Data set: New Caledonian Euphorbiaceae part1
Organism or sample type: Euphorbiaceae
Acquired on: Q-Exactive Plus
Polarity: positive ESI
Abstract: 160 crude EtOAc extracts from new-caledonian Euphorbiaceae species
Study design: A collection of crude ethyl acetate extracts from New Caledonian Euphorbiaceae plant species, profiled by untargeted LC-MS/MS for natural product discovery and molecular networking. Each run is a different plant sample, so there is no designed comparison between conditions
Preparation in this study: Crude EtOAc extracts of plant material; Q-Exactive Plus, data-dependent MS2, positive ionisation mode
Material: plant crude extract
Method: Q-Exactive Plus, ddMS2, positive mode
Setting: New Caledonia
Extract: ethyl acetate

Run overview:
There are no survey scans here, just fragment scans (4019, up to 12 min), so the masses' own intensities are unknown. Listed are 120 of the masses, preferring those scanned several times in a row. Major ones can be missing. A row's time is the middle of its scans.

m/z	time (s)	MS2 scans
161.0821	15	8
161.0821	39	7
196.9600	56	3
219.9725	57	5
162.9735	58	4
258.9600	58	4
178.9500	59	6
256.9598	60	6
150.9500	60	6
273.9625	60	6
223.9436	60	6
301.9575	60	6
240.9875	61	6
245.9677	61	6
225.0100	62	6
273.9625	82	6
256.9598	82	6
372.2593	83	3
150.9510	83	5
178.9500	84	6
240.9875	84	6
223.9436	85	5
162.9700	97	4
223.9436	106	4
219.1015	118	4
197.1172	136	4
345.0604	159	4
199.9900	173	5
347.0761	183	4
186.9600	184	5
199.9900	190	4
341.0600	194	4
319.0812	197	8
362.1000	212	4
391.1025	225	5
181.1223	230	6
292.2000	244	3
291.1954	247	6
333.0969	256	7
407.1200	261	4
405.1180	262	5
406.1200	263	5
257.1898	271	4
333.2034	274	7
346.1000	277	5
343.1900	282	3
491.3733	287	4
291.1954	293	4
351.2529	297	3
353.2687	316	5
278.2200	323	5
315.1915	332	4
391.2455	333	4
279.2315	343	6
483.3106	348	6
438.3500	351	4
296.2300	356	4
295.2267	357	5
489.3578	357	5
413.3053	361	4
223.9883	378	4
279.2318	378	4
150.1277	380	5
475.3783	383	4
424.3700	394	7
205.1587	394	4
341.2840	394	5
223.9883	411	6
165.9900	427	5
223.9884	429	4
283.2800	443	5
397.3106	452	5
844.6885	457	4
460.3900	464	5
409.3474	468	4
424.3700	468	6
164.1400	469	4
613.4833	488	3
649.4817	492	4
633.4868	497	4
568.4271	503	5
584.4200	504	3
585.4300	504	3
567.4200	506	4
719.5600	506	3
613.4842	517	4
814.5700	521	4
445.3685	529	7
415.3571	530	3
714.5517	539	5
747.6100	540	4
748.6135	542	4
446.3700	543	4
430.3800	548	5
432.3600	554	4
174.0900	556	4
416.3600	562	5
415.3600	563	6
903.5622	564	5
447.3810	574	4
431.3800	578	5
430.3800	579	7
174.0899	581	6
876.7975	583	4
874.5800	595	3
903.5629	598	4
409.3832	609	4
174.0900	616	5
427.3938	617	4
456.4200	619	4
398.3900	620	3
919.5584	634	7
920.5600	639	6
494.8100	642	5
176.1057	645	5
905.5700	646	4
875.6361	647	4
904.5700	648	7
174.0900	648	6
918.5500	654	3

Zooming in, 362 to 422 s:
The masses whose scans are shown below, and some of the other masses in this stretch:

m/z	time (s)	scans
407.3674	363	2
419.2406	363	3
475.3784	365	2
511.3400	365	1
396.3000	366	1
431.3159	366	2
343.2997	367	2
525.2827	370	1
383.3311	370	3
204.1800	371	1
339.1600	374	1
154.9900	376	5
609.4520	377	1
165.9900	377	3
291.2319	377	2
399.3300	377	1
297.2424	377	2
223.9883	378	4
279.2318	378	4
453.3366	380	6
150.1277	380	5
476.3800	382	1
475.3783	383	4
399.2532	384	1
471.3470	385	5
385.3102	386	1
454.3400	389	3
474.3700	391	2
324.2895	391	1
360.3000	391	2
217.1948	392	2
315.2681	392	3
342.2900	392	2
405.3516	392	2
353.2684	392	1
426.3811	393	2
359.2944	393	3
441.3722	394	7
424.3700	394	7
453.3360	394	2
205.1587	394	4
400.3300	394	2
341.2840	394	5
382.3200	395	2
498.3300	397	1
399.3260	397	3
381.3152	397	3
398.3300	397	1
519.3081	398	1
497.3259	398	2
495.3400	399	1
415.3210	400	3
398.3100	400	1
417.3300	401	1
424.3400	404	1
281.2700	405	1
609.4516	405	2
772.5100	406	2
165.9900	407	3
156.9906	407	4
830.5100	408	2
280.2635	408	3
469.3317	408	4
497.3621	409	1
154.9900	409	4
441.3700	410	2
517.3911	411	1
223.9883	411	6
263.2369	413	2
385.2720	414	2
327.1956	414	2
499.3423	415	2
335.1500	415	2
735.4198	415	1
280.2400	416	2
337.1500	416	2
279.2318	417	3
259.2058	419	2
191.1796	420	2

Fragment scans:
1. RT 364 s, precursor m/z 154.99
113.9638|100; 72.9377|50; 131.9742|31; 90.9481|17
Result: Likely inorganic or metal-containing ion. Confidence 0.80.

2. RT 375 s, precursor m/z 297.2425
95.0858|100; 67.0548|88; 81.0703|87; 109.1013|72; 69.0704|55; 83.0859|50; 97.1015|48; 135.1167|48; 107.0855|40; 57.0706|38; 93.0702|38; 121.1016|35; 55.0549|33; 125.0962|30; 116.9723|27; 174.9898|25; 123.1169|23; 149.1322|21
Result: Fragment formulas: 109.1013 C8H13+, 95.0858 C7H11+, 83.0859 C6H11+, 81.0703 C6H9+, 69.0704 C5H9+, 67.0548 C5H7+. FA 18:2;O, C18H32O3, [M+H]+ (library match). Only the carbons, unsaturation and extra oxygens of the chain are known.

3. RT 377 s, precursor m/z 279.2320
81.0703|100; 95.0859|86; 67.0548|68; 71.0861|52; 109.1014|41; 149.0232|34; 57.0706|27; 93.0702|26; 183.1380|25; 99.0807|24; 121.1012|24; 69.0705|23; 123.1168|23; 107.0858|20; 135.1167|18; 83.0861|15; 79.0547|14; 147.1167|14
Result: Elutes with scan 2, and together they fit one molecule, C18H32O3, as [M+H]+ there and [M+H-H2O]+ here. Assigned ions: 109.1014 C8H13+, 95.0859 C7H11+, 81.0703 C6H9+, 71.0861 C5H11+, 67.0548 C5H7+, 57.0706 C4H9+. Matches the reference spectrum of FA 18:2;O: C18H32O3, ion [M+H-H2O]+. Only the carbons, unsaturation and extra oxygens of the chain are known.

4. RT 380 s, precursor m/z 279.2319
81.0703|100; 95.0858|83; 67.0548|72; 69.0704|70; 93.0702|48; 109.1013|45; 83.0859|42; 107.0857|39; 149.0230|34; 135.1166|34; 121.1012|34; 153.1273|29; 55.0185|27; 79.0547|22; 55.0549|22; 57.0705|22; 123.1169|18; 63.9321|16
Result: Elutes with scan 2, and the two masses fit one molecule, C18H32O3, as [M+H]+ there and [M+H-H2O]+ here. Assigned ions: 95.0858 C7H11+, 81.0703 C6H9+, 69.0704 C5H9+, 67.0548 C5H7+. C18H32O3, seen as [M+H-H2O]+: FA 18:2;O.

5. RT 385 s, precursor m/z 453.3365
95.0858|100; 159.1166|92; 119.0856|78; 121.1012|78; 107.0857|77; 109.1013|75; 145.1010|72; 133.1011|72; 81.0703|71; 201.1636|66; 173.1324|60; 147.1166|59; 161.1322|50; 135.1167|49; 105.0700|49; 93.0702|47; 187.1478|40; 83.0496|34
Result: Assigned ions: 159.1166 C12H15+, 119.0856 C9H11+, 95.0858 C7H11+. enoxolone, C30H46O4, [M+H-H2O]+, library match (level 2). SMILES C1CC2(C)C(C(=O)C=C3C4CC(C)(C(=O)O)CCC4(C)CCC32C)C2(C)CCC(O)C(C)(C)C12. Class: Prenol lipids.

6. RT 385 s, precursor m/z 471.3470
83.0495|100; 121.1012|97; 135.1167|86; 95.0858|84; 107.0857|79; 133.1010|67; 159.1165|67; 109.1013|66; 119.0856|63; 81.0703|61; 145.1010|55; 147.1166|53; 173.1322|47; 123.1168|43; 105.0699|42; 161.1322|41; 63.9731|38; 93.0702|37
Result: Peaks explained: 159.1165 C12H15+, 107.0857 C8H11+, 95.0858 C7H11+, 83.0495 C5H7O+. C30H46O4, [M+H]+: Zizyberanalic acid or an isomer (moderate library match). C=C(C)C1CCC2(C(=O)O)CCC3(C)C(CCC4C5(C)C(C=O)C(O)C(C)(C)C5CCC43C)C12 Alternative with the same formula: Enoxolone (CC1(C(=O)O)CCC2(C)CCC3(C)C(=C2C1)CC(=O)C1C2(C)CCC(O)C(C)(C)C2CCC13C).

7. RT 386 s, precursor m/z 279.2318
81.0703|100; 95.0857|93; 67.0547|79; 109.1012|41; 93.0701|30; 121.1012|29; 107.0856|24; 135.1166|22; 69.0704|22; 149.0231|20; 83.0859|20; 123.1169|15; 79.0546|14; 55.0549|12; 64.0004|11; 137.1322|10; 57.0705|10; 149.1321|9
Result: Elutes with scan 2, and the two masses fit one molecule, C18H32O3, as [M+H]+ there and [M+H-H2O]+ here. Fragment formulas: 109.1012 C8H13+, 107.0856 C8H11+, 95.0857 C7H11+, 93.0701 C7H9+, 81.0703 C6H9+, 67.0547 C5H7+. Lipid FA 18:2;O (C18H32O3, [M+H-H2O]+), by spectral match. The places of the oxygens and of any double bond are not determined.

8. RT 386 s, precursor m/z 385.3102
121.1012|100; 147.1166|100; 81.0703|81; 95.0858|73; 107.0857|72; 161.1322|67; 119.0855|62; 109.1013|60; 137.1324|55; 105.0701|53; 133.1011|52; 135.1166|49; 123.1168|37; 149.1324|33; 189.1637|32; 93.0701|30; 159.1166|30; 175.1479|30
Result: Assigned ions: 147.1166 C11H15+, 95.0858 C7H11+, 81.0703 C6H9+. [M+H-2H2O]+, C26H44O4, CCC1C(O)C2C3CCC(C(C)CCC(=O)O)C3(C)CCC2C2(C)CCC(O)CC12, Obeticholic acid [level 2] Stereochemistry is not determined.

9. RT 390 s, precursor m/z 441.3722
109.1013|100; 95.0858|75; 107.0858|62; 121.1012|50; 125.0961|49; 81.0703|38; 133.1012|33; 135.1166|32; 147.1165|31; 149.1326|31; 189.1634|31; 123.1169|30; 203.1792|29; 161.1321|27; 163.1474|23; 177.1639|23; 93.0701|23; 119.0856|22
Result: Fragment formulas: 109.1013 C8H13+, 107.0858 C8H11+, 95.0858 C7H11+. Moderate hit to 22-Hydoxy-2-hopen-1-one, CC(C)(O)C1CCC2(C)C1CCC1(C)C2CCC2C3(C)C(=O)C=CC(C)(C)C3CCC21C; C30H48O2 as [M+H]+. The formula is firmer than the structure.

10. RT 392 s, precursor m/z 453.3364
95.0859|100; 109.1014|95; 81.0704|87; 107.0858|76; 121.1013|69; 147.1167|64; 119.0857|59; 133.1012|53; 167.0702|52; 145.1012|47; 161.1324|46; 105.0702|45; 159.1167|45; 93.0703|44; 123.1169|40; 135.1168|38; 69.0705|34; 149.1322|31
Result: Assigned product ions: 109.1014 C8H13+, 95.0859 C7H11+. enoxolone, C30H46O4, [M+H-H2O]+, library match (level 2). SMILES CC1(C(=O)O)CCC2(C)CCC3(C)C(=CC(=O)C4C5(C)CCC(O)C(C)(C)C5CCC43C)C2C1

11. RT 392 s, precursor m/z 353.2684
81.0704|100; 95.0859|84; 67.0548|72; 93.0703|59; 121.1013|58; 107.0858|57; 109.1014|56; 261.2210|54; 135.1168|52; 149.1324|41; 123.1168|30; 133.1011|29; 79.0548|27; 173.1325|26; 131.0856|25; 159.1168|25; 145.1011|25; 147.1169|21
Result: Assigned product ions: 109.1014 C8H13+, 107.0858 C8H11+, 95.0859 C7H11+, 93.0703 C7H9+, 81.0704 C6H9+, 67.0548 C5H7+. C21H36O4, seen as [M+H]+: MG 18:3.

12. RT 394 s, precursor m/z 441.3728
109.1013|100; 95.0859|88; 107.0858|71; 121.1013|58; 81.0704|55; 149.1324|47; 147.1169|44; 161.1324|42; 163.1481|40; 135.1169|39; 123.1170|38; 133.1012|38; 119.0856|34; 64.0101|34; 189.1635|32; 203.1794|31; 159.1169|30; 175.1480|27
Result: Peaks explained: 109.1013 C8H13+, 107.0858 C8H11+, 95.0859 C7H11+, 81.0704 C6H9+. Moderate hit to 22-Hydoxy-2-hopen-1-one, CC(C)(O)C1CCC2(C)C1CCC1(C)C2CCC2C3(C)C(=O)C=CC(C)(C)C3CCC21C; C30H48O2 as [M+H]+. The formula is firmer than the structure.

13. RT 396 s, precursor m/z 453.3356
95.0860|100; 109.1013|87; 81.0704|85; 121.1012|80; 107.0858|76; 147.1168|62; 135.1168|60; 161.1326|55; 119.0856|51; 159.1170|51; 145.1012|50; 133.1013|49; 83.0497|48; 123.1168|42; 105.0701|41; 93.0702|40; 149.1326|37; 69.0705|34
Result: Peaks explained: 109.1013 C8H13+, 95.0860 C7H11+. [M+H-H2O]+, C30H46O4, CC1(C(=O)O)CCC2(C)CCC3(C)C(=CC(=O)C4C5(C)CCC(O)C(C)(C)C5CCC43C)C2C1, enoxolone [level 2] Regioisomers cannot be ruled out by MS2. (Lipids and lipid-like molecules > Prenol lipids)

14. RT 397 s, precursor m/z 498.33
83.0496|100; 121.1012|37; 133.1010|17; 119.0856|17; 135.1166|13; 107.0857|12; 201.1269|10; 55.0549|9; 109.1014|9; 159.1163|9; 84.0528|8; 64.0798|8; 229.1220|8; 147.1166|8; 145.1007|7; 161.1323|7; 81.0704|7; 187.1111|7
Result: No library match. No confident formula. Small ions: 119.0856 C9H11+, 109.1014 C8H13+, 107.0857 C8H11+, 83.0496 C5H7O+, 55.0549 C4H7+.

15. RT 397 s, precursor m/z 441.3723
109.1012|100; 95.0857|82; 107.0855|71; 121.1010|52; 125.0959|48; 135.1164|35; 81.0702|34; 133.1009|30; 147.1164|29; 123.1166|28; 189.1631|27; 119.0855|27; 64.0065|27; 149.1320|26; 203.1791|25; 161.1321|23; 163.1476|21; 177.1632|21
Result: Formula C30H48O2, ion [M+H]+. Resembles 22-Hydoxy-2-hopen-1-one (CC(C)(O)C1CCC2(C)C1CCC1(C)C2CCC2C3(C)C(=O)C=CC(C)(C)C3CCC21C) but not peak for peak; possibly an isomer.

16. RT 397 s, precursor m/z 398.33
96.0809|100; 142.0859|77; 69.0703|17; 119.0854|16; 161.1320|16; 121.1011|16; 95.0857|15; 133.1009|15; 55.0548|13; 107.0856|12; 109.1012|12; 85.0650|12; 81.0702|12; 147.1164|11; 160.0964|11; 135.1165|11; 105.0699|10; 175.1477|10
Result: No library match. No confident formula. Small ions: 161.1320 C12H17+, 119.0854 C9H11+, 96.0809 C6H10N+, 95.0857 C7H11+, 69.0703 C5H9+.

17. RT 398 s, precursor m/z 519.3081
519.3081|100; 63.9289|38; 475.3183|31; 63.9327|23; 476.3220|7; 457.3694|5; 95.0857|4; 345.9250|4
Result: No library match. No confident formula. Small ions: 95.0857 C7H11+.

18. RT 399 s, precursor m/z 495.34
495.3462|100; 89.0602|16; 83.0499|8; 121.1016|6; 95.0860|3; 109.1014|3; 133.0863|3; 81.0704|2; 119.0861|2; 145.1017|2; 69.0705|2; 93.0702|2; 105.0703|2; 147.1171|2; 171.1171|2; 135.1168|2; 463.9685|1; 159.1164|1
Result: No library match. No confident formula. Small ions: 109.1014 C8H13+, 95.0860 C7H11+, 89.0602 C4H9O2+, 83.0499 C5H7O+, 81.0704 C6H9+. Commonly read as 89.0602 (polyethylene glycol unit), though other structures fit.

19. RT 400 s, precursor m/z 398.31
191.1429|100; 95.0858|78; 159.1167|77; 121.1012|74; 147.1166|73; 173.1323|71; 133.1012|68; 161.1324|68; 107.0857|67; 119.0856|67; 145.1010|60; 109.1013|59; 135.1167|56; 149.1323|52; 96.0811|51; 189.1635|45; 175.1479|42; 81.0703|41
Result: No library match. No confident formula. Small ions: 173.1323 C13H17+, 161.1324 C12H17+, 159.1167 C12H15+, 147.1166 C11H15+, 95.0858 C7H11+.

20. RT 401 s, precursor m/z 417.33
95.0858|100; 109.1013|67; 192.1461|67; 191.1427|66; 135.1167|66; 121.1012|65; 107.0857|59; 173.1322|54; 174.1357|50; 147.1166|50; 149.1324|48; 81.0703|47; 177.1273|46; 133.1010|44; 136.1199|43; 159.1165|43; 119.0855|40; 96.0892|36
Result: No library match. No confident formula. Small ions: 173.1322 C13H17+, 147.1166 C11H15+, 109.1013 C8H13+, 107.0857 C8H11+, 95.0858 C7H11+.

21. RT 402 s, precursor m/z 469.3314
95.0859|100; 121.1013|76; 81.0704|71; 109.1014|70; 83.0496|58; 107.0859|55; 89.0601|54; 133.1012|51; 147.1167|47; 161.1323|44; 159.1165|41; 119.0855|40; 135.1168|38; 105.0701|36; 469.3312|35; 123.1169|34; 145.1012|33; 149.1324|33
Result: Fragment formulas: 109.1014 C8H13+, 95.0859 C7H11+, 81.0704 C6H9+. [M+H]+ of C30H44O4; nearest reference CC1(C(=O)O)CCC2(C)CCC3(C)C(=C2C1)CC(=O)C1C2(C)CCC(=O)C(C)(C)C2CCC13C, or a close isomer.

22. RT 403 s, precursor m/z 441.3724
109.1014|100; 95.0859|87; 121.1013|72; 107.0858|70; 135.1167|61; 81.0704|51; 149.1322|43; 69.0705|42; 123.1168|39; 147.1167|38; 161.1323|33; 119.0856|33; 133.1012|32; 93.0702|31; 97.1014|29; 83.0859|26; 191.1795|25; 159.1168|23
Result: Fragments: 109.1014 C8H13+, 107.0858 C8H11+, 95.0859 C7H11+. Protopanaxatriol, C30H52O4, [M+H-2H2O]+, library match (level 2). SMILES CC(C)=CCCC(C)(O)C1CCC2(C)C1C(O)CC1C3(C)CCC(O)C(C)(C)C3C(O)CC12C No standard was run, so an isomer is possible. (Lipids and lipid-like molecules > Prenol lipids)

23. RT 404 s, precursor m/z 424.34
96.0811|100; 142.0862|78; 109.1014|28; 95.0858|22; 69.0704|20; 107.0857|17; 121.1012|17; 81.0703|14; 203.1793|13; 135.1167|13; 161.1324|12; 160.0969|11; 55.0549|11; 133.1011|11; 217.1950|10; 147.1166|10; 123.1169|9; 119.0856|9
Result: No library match. No confident formula. Small ions: 142.0862 C7H12NO2+, 109.1014 C8H13+, 96.0811 C6H10N+, 95.0858 C7H11+, 69.0704 C5H9+.

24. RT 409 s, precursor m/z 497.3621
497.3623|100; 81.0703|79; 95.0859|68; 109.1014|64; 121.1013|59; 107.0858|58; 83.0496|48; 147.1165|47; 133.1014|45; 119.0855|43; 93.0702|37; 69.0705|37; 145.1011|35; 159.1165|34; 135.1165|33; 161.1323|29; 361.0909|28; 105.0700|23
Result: Fragments: 95.0859 C7H11+, 81.0703 C6H9+. 3-O-acetyl-11-hydroxy-beta-boswellic acid, C32H50O5, [M+H-H2O]+, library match (level 2). SMILES CC(=O)OC1CCC2(C)C(CCC3(C)C2C(O)C=C2C4C(C)C(C)CCC4(C)CCC23C)C1(C)C(=O)O. Compound class: Prenol lipids.

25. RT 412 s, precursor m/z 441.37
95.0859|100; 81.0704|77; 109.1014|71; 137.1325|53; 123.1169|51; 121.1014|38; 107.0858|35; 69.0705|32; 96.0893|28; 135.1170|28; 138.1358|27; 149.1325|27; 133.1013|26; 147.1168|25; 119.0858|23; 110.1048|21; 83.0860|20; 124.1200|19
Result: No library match. No confident formula. Small ions: 137.1325 C10H17+, 123.1169 C9H15+, 109.1014 C8H13+, 95.0859 C7H11+, 81.0704 C6H9+.

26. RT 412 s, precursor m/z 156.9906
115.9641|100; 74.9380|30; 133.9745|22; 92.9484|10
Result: Likely inorganic or metal-containing ion. Confidence 0.80.

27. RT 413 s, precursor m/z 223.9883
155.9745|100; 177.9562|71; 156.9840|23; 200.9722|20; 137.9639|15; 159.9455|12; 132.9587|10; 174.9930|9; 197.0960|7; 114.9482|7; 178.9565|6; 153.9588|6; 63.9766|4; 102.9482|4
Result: Likely inorganic or metal-containing ion. Confidence 0.80.

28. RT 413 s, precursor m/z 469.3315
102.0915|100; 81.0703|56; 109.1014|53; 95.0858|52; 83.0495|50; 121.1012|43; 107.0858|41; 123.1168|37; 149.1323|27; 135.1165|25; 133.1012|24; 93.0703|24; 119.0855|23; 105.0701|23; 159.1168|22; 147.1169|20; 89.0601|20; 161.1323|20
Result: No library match. No confident formula. Small ions: 109.1014 C8H13+, 102.0915 C5H12NO+, 95.0858 C7H11+, 83.0495 C5H7O+, 81.0703 C6H9+.

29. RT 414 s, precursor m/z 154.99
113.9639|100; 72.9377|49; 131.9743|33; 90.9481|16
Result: Likely inorganic or metal-containing ion. Confidence 0.80.

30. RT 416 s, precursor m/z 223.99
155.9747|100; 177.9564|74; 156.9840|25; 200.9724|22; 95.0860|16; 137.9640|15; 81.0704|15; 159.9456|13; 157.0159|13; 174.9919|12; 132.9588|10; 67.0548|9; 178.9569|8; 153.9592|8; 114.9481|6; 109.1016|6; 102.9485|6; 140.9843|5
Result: Likely inorganic or metal-containing ion. Confidence 0.80.

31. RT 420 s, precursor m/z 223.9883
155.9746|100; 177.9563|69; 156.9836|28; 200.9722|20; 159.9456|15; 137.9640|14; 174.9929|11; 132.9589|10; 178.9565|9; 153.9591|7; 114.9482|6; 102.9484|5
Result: Likely inorganic or metal-containing ion. Confidence 0.80.

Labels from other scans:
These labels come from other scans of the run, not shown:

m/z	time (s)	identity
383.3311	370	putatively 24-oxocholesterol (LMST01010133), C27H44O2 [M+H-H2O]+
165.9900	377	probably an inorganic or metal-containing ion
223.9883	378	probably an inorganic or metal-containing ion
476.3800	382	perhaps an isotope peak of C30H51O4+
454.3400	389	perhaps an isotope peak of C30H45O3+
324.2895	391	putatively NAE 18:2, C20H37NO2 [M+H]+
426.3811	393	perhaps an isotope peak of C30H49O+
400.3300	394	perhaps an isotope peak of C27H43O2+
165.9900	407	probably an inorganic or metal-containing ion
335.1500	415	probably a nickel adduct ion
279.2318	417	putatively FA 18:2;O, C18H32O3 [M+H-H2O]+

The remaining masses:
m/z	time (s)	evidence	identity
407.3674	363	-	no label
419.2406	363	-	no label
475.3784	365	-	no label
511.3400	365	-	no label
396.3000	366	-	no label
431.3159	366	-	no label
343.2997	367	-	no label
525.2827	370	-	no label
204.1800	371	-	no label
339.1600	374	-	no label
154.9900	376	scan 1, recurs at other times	probably an inorganic or metal-containing ion (perhaps background, or a peak's tail)
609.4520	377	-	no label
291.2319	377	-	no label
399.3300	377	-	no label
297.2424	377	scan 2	putatively FA 18:2;O, C18H32O3 [M+H]+
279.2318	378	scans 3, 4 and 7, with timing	probably [M+H-H2O]+ of the molecule that gives 297.2424 (putatively FA 18:2;O)
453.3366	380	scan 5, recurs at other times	putatively enoxolone, C30H46O4 [M+H-H2O]+ (perhaps background, or a peak's tail)
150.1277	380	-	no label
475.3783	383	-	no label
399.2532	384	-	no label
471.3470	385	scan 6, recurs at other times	tentatively Zizyberanalic acid or an isomer, C30H46O4 [M+H]+ (perhaps background, or a peak's tail)
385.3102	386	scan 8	putatively Obeticholic acid, C26H44O4 [M+H-2H2O]+
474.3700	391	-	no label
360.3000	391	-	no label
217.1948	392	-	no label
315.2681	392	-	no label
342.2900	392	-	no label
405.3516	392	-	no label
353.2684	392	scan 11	putatively MG 18:3, C21H36O4 [M+H]+
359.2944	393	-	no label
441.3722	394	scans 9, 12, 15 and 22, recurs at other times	putatively Protopanaxatriol, C30H52O4 [M+H-2H2O]+ (perhaps background, or a peak's tail)
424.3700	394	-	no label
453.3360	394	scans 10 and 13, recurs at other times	putatively enoxolone, C30H46O4 [M+H-H2O]+ (perhaps background, or a peak's tail)
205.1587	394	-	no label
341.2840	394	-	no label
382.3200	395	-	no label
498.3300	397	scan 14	no label
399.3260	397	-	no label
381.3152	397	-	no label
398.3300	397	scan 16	no label
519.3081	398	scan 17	no label
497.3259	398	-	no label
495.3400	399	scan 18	no label
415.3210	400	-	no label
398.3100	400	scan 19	no label
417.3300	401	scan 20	no label
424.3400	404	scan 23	no label
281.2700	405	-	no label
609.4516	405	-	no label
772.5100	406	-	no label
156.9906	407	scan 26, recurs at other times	probably an inorganic or metal-containing ion (perhaps background, or a peak's tail)
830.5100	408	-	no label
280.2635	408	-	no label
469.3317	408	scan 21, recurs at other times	tentatively CC1(C(=O)O)CCC2(C)CCC3(C)C(=C2C1)CC(=O)C1C2(C)CCC(=O)C(C)(C)C2CCC13C or an isomer, C30H44O4 [M+H]+ (perhaps background, or a peak's tail)
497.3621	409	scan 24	putatively 3-O-acetyl-11-hydroxy-beta-boswellic acid, C32H50O5 [M+H-H2O]+
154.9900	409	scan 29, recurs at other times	probably an inorganic or metal-containing ion (perhaps background, or a peak's tail)
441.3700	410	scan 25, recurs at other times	no label (perhaps background, or a peak's tail)
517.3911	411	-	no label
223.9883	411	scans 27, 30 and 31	probably an inorganic or metal-containing ion
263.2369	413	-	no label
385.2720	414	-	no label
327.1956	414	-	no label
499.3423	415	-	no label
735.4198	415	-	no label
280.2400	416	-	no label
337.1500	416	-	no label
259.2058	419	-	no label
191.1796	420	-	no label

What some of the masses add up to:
- At 377 s, 2 masses probably come from one molecule, putatively FA 18:2;O (C18H32O3): 297.2424 [M+H]+ and 279.2318 [M+H-H2O]+.